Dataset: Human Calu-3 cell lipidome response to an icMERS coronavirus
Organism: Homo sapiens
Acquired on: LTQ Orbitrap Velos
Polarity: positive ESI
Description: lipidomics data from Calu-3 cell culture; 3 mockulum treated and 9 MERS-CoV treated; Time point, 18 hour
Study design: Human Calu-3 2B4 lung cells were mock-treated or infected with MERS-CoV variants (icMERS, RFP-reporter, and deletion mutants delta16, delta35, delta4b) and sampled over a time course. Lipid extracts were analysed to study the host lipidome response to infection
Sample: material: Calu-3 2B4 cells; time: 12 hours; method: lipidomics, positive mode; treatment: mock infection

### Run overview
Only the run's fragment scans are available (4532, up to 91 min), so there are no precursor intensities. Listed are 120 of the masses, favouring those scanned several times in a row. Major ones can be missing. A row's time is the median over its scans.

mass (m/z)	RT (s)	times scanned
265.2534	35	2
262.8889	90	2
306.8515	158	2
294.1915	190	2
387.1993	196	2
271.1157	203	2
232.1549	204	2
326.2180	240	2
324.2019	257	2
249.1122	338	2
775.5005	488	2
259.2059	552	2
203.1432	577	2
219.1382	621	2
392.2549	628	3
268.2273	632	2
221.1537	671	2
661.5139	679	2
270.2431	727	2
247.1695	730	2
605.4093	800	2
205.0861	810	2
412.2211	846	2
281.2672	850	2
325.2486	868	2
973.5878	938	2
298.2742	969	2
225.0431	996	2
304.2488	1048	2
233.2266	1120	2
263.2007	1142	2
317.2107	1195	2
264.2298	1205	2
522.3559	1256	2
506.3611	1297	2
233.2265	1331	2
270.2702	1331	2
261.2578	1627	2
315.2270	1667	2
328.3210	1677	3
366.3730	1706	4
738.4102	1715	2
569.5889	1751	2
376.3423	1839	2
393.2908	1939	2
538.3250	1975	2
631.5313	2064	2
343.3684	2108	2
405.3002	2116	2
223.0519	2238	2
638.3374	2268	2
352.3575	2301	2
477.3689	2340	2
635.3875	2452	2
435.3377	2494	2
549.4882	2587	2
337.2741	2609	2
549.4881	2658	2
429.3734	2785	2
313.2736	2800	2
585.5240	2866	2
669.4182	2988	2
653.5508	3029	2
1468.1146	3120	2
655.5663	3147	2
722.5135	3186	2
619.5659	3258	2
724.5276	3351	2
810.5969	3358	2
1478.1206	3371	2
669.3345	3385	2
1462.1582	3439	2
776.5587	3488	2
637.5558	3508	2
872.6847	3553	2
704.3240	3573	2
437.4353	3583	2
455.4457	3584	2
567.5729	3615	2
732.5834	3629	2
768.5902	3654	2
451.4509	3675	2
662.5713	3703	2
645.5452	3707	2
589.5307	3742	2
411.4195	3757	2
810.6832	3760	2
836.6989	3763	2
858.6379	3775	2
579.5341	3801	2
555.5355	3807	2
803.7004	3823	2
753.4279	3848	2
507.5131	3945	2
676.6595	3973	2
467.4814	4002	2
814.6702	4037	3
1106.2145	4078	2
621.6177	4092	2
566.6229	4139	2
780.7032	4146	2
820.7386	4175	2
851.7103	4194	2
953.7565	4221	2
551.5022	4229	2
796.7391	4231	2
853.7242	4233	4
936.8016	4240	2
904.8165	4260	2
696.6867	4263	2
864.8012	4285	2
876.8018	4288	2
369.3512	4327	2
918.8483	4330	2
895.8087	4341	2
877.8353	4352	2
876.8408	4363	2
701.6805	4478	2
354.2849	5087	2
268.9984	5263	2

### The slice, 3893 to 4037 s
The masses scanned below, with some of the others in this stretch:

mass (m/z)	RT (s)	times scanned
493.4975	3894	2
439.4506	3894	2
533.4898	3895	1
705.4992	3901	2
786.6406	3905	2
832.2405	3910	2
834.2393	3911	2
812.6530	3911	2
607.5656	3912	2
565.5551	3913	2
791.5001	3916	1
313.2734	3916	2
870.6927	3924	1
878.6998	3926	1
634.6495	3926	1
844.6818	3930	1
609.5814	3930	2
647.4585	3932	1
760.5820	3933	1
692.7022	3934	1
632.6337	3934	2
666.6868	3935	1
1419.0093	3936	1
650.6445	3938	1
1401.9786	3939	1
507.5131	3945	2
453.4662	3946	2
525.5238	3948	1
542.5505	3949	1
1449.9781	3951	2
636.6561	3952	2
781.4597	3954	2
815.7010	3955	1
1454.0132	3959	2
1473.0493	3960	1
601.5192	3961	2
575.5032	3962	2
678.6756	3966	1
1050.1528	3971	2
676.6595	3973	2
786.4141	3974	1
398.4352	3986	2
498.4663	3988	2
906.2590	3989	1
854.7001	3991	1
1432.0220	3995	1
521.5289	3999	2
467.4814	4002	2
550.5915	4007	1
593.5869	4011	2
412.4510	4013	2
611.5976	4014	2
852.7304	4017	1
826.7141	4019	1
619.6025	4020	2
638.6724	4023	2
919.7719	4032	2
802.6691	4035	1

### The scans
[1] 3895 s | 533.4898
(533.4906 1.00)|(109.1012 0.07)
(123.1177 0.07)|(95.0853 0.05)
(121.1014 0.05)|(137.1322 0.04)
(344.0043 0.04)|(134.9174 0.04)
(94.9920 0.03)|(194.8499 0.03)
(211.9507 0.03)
Composition C33H66NaO3+; not identified further. This ion alone may not settle the call.
Peaks: m/z 533.4906 C33H66NaO3+ (precursor) | m/z 137.1322 C10H17+ | m/z 123.1177 C9H15+ | m/z 121.1014 C9H13+ | m/z 109.1012 C8H13+ | m/z 95.0853 C7H11+

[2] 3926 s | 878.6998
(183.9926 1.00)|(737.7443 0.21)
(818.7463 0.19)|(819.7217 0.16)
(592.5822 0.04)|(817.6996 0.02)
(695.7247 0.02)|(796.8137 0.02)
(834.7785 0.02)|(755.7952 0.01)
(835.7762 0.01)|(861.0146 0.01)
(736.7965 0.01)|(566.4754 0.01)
Best ion formula, uncertain: C52H97NO7P+. A better scan would help confirm this.
Peaks: m/z 737.7443 C51H95NO+• | m/z 183.9926 C7H5O4P+•

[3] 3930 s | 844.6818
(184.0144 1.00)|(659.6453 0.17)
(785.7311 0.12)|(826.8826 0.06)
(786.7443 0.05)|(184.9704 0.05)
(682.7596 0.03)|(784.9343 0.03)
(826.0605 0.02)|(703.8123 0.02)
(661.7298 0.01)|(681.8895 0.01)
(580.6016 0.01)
Best ion formula, uncertain: C48H95NO8P+. A better scan would help confirm this.

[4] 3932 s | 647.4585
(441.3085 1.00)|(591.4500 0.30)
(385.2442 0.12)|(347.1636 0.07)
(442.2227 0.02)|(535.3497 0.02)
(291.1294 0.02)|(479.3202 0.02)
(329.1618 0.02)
Composition C42H64O3P+; not identified further. A better scan would help confirm this.

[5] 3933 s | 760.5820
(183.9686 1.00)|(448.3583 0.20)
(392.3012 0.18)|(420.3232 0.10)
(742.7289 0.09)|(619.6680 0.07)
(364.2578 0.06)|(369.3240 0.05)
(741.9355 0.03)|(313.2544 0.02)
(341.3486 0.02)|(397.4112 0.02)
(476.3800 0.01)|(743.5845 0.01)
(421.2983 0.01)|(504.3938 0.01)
Best ion formula, uncertain: C42H83NO8P+. A better scan would help confirm this. Much of the strong signal is not assigned to this ion.

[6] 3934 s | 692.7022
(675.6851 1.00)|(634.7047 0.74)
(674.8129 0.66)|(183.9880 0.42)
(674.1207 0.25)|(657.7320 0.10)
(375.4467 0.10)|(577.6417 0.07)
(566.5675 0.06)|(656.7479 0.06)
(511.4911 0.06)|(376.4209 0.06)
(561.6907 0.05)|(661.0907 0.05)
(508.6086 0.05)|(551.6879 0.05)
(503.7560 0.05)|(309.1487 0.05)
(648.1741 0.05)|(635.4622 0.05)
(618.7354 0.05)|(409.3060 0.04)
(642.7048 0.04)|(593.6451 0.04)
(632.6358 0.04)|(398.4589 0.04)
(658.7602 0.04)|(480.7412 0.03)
Likely inorganic or metal-containing ion.

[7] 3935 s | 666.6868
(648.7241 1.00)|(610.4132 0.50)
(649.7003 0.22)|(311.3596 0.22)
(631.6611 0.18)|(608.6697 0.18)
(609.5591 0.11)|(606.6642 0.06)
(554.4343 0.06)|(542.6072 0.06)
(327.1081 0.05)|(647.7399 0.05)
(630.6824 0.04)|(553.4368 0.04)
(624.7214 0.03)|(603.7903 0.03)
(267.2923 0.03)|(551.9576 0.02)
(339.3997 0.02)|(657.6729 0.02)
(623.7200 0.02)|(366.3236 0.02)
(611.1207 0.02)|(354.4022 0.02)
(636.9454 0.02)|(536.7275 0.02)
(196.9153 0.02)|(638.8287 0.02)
Likely inorganic or metal-containing ion.

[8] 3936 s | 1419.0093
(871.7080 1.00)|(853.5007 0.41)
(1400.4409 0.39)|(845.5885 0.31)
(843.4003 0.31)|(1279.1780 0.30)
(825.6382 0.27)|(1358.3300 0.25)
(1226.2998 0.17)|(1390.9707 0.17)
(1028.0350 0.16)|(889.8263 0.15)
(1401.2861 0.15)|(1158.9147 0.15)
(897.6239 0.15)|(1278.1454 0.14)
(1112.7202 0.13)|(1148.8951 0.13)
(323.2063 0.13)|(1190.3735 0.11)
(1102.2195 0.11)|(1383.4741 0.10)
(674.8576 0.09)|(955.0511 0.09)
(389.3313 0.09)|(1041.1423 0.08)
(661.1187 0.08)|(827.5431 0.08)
Best ion formula, uncertain: C77H146NO17P2+. A better scan would help confirm this. Much of the strong signal is not assigned to this ion.

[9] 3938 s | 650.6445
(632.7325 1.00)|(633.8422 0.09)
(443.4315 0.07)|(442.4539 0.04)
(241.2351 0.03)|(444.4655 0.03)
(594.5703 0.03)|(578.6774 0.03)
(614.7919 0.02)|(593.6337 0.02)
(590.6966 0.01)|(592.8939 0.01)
Likely inorganic or metal-containing ion.

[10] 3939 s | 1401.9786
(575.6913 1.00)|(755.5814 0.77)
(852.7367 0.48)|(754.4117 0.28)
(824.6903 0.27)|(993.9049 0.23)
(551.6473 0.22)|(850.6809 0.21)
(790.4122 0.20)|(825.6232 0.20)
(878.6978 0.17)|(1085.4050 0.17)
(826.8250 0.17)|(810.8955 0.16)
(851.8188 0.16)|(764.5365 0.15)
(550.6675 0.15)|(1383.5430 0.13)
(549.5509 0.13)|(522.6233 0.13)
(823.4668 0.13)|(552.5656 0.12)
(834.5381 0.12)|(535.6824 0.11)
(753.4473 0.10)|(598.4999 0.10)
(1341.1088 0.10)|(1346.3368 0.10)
Best ion formula, uncertain: C77H143O17P2+. This ion alone may not settle the call. Much of the strong signal is not assigned to this ion.

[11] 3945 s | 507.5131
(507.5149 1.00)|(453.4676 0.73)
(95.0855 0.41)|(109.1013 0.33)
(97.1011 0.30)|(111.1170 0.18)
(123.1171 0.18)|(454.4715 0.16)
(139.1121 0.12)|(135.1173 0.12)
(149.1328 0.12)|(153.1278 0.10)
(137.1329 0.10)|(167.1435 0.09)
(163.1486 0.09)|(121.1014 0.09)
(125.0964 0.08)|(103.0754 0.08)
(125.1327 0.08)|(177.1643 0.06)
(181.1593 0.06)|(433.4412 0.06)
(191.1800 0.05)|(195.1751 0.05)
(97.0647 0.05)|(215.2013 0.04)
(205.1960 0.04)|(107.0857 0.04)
Best ion formula, uncertain: C34H67O2+.
Peaks: m/z 507.5149 C34H67O2+ (precursor) | m/z 453.4676 C30H61O2+ loss of C4H6 | m/z 433.4412 C30H57O+ loss of C4H10O | m/z 215.2013 C13H27O2+ | m/z 205.1960 C15H25+ | m/z 195.1751 C13H23O+ | m/z 191.1800 C14H23+ | m/z 181.1593 C12H21O+ | m/z 177.1643 C13H21+ | m/z 167.1435 C11H19O+ | m/z 163.1486 C12H19+ | m/z 153.1278 C10H17O+ | m/z 149.1328 C11H17+ | m/z 139.1121 C9H15O+ | m/z 137.1329 C10H17+ | m/z 135.1173 C10H15+ | m/z 125.1327 C9H17+ | m/z 125.0964 C8H13O+ | m/z 123.1171 C9H15+ | m/z 121.1014 C9H13+ | m/z 111.1170 C8H15+ | m/z 109.1013 C8H13+ | m/z 107.0857 C8H11+ | m/z 103.0754 C5H11O2+ | m/z 97.1011 C7H13+ | m/z 97.0647 C6H9O+ | m/z 95.0855 C7H11+

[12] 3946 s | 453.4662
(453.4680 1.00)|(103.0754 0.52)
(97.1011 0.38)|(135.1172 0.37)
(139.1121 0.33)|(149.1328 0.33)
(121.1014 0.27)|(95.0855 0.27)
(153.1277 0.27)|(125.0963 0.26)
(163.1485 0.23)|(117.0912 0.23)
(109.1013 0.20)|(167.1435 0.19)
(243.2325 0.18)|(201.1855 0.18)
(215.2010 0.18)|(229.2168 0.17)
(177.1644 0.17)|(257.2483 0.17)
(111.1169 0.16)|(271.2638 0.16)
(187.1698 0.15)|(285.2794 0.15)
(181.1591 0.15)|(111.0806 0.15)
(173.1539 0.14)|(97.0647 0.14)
[M+H]+ of C30H60O2; a weak lead is methyl nonacosanoate, CCCCCCCCCCCCCCCCCCCCCCCCCCCCC(=O)OC or something close to it.
Structure candidates for C30H60O2 [M+H]+, most likely first: methyl nonacosanoate, CCCCCCCCCCCCCCCCCCCCCCCCCCCCC(=O)OC, p=0.37 | ethyl octacosanoate, CCCCCCCCCCCCCCCCCCCCCCCCCCCC(=O)OCC, p=0.06 | Octyl docosanoate, CCCCCCCCCCCCCCCCCCCCCC(=O)OCCCCCCCC, p=0.04 | none of these, p=0.53
Peaks: m/z 453.4680 C30H61O2+ (precursor) | m/z 285.2794 C18H37O2+ | m/z 271.2638 C17H35O2+ | m/z 257.2483 C16H33O2+ | m/z 243.2325 C15H31O2+ | m/z 229.2168 C14H29O2+ | m/z 215.2010 C13H27O2+ | m/z 201.1855 C12H25O2+ | m/z 187.1698 C11H23O2+ | m/z 181.1591 C12H21O+ | m/z 177.1644 C13H21+ | m/z 173.1539 C10H21O2+ | m/z 167.1435 C11H19O+ | m/z 163.1485 C12H19+ | m/z 153.1277 C10H17O+ | m/z 149.1328 C11H17+ | m/z 139.1121 C9H15O+ | m/z 135.1172 C10H15+ | m/z 125.0963 C8H13O+ | m/z 121.1014 C9H13+ | m/z 117.0912 C6H13O2+ | m/z 111.1169 C8H15+ | m/z 111.0806 C7H11O+ | m/z 109.1013 C8H13+ | m/z 103.0754 C5H11O2+ | m/z 97.1011 C7H13+ | m/z 97.0647 C6H9O+ | m/z 95.0855 C7H11+

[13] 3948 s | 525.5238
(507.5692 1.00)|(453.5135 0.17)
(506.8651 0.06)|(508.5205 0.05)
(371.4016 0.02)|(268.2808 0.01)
Likely inorganic or metal-containing ion.

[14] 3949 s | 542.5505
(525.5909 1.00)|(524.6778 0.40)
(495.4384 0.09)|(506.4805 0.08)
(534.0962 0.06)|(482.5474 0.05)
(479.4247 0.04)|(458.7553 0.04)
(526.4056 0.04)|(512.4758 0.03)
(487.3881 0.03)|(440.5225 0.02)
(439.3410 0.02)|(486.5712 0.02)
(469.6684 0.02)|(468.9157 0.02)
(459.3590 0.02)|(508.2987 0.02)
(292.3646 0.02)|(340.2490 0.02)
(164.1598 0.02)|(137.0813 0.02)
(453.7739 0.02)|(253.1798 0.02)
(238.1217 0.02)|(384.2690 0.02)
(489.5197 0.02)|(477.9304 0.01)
Best ion formula, uncertain: C34H72NO3+. A better scan would help confirm this. Much of the strong signal is not assigned to this ion.

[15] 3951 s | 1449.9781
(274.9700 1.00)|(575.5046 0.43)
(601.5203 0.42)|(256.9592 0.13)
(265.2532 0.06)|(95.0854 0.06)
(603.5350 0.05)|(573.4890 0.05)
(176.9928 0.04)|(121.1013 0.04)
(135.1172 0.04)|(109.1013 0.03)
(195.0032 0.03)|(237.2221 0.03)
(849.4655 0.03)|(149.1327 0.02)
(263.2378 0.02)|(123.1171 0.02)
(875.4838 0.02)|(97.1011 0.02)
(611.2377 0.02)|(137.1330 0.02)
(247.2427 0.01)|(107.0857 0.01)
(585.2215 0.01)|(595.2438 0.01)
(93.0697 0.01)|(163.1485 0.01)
Best ion formula, uncertain: C79H144NaO17P2+.
Peaks: m/z 274.9700 C3H10NaO9P2+ | m/z 265.2532 C18H33O+ | m/z 256.9592 C3H8NaO8P2+ | m/z 176.9928 C3H7NaO5P+ | m/z 121.1013 C9H13+ | m/z 95.0854 C7H11+

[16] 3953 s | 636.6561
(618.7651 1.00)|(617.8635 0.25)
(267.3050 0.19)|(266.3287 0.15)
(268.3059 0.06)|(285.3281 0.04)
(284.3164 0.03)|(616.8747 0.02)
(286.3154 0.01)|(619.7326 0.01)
Likely inorganic or metal-containing ion.

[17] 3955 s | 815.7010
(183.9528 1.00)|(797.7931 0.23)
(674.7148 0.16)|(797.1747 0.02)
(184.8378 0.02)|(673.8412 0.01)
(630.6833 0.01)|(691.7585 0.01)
Best ion formula, uncertain: C47H96N2O6P+. Much of the strong signal is not assigned to this ion.

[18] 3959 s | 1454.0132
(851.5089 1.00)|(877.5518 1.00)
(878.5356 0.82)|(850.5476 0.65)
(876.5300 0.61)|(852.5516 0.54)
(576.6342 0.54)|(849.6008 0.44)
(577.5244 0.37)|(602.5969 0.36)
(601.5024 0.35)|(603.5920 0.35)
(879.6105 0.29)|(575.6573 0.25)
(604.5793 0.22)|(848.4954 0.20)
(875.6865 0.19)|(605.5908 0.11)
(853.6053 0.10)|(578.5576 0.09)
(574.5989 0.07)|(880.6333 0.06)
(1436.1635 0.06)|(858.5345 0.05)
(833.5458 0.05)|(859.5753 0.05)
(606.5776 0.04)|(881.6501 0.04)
Best ion formula, uncertain: C81H147O17P2+. This ion alone may not settle the call. Much of the strong signal is not assigned to this ion.

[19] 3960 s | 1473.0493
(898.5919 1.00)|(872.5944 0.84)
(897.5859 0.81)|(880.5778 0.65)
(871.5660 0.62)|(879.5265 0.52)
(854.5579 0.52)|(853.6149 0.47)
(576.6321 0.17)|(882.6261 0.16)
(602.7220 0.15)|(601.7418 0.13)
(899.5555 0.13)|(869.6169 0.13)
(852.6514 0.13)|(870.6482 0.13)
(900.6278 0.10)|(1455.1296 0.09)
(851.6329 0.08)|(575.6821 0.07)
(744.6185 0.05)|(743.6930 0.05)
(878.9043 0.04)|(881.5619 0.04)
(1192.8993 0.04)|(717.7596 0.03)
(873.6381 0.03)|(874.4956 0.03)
Best ion formula, uncertain: C81H152NO17P2+. A better scan would help confirm this. Much of the strong signal is not assigned to this ion.

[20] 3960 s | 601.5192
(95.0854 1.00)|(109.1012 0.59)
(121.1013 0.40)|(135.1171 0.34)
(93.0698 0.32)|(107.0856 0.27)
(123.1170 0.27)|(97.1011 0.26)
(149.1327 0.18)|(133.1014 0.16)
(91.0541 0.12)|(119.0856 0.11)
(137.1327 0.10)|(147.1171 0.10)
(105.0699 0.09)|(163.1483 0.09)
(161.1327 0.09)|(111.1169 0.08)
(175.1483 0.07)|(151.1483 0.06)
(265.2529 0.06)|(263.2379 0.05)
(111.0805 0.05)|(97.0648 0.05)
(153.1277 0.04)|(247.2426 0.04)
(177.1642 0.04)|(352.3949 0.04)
Ion C39H69O4+, likely [M+H-H2O]+ of C39H70O5; structure open.
Peaks: m/z 265.2529 C18H33O+ | m/z 263.2379 C18H31O+ | m/z 247.2426 C18H31+ | m/z 175.1483 C13H19+ | m/z 163.1483 C12H19+ | m/z 161.1327 C12H17+ | m/z 153.1277 C10H17O+ | m/z 151.1483 C11H19+ | m/z 149.1327 C11H17+ | m/z 147.1171 C11H15+ | m/z 137.1327 C10H17+ | m/z 135.1171 C10H15+ | m/z 133.1014 C10H13+ | m/z 123.1170 C9H15+ | m/z 121.1013 C9H13+ | m/z 119.0856 C9H11+ | m/z 111.1169 C8H15+ | m/z 111.0805 C7H11O+ | m/z 109.1012 C8H13+ | m/z 107.0856 C8H11+ | m/z 105.0699 C8H9+ | m/z 97.1011 C7H13+ | m/z 97.0648 C6H9O+ | m/z 95.0854 C7H11+ | m/z 93.0698 C7H9+ | m/z 91.0541 C7H7+

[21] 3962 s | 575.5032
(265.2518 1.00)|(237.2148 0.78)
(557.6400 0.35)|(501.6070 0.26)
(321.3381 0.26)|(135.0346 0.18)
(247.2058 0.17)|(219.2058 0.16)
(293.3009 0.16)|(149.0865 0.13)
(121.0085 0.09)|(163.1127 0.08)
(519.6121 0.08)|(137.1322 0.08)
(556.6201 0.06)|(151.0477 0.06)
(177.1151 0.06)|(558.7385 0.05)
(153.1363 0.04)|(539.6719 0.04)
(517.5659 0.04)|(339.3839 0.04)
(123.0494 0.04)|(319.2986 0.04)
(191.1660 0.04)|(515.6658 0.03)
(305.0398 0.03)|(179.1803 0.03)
Best ion formula, uncertain: C37H67O4+.

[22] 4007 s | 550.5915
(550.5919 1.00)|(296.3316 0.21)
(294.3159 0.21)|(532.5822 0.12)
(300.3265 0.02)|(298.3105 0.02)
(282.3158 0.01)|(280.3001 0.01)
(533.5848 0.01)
Composition C37H76NO+; not identified further.
Peaks: m/z 550.5919 C37H76NO+ (precursor) | m/z 532.5822 C37H74N+ loss of H2O | m/z 300.3265 C19H42NO+ | m/z 298.3105 C19H40NO+ | m/z 296.3316 C20H42N+ | m/z 294.3159 C20H40N+ | m/z 282.3158 C19H40N+ | m/z 280.3001 C19H38N+

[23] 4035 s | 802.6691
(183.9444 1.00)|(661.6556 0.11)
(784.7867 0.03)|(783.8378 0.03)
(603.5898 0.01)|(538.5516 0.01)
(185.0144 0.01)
Best ion formula, uncertain: C46H93NO7P+. Much of the strong signal is not assigned to this ion.

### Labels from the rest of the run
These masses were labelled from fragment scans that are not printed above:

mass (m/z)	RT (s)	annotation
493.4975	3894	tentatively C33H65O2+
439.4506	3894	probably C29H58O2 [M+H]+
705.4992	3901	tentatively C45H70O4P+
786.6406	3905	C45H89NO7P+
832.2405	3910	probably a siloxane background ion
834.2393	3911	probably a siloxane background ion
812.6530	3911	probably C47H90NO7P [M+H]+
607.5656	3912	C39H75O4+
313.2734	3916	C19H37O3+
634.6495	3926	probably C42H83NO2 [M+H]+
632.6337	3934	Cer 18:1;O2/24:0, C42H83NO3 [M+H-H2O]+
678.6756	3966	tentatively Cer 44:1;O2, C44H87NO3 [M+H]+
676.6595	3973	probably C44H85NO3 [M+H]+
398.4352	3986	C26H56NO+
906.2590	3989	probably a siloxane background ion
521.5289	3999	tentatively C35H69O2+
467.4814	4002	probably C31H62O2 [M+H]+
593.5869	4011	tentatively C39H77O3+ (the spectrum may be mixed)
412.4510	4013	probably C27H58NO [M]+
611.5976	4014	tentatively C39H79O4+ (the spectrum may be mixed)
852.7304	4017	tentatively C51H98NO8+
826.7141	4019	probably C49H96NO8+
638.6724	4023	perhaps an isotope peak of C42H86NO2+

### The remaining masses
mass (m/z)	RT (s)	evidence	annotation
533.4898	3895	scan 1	probably C33H66NaO3+
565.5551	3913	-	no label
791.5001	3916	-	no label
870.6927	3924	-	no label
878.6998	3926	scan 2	tentatively C52H97NO7P+
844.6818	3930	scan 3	tentatively C48H95NO8P+
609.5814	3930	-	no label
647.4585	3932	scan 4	probably C42H64O3P+
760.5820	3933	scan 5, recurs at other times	tentatively C42H83NO8P+ (the spectrum may be mixed) (perhaps background, or a peak's tail)
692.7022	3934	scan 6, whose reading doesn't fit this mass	no label
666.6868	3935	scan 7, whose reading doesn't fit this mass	no label
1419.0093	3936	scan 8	tentatively C77H146NO17P2+ (the spectrum may be mixed)
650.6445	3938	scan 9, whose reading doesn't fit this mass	no label
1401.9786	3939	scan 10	tentatively C77H143O17P2+ (the spectrum may be mixed)
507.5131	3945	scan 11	tentatively C34H67O2+
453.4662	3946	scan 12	tentatively methyl nonacosanoate or an isomer, C30H60O2 [M+H]+
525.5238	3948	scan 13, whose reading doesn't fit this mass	no label
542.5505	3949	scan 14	tentatively C34H72NO3+ (the spectrum may be mixed)
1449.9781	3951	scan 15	tentatively C79H144NaO17P2+
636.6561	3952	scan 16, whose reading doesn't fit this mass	no label
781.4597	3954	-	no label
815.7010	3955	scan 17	tentatively C47H96N2O6P+ (the spectrum may be mixed)
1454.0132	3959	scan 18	tentatively C81H147O17P2+ (the spectrum may be mixed)
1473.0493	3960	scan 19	tentatively C81H152NO17P2+ (the spectrum may be mixed)
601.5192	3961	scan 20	probably C39H70O5 [M+H-H2O]+
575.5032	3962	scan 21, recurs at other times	tentatively C37H67O4+ (perhaps background, or a peak's tail)
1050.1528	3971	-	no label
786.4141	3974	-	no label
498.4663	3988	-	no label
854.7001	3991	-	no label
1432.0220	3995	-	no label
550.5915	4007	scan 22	C37H76NO+
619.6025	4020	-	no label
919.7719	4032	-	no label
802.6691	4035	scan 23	tentatively C46H93NO7P+ (the spectrum may be mixed)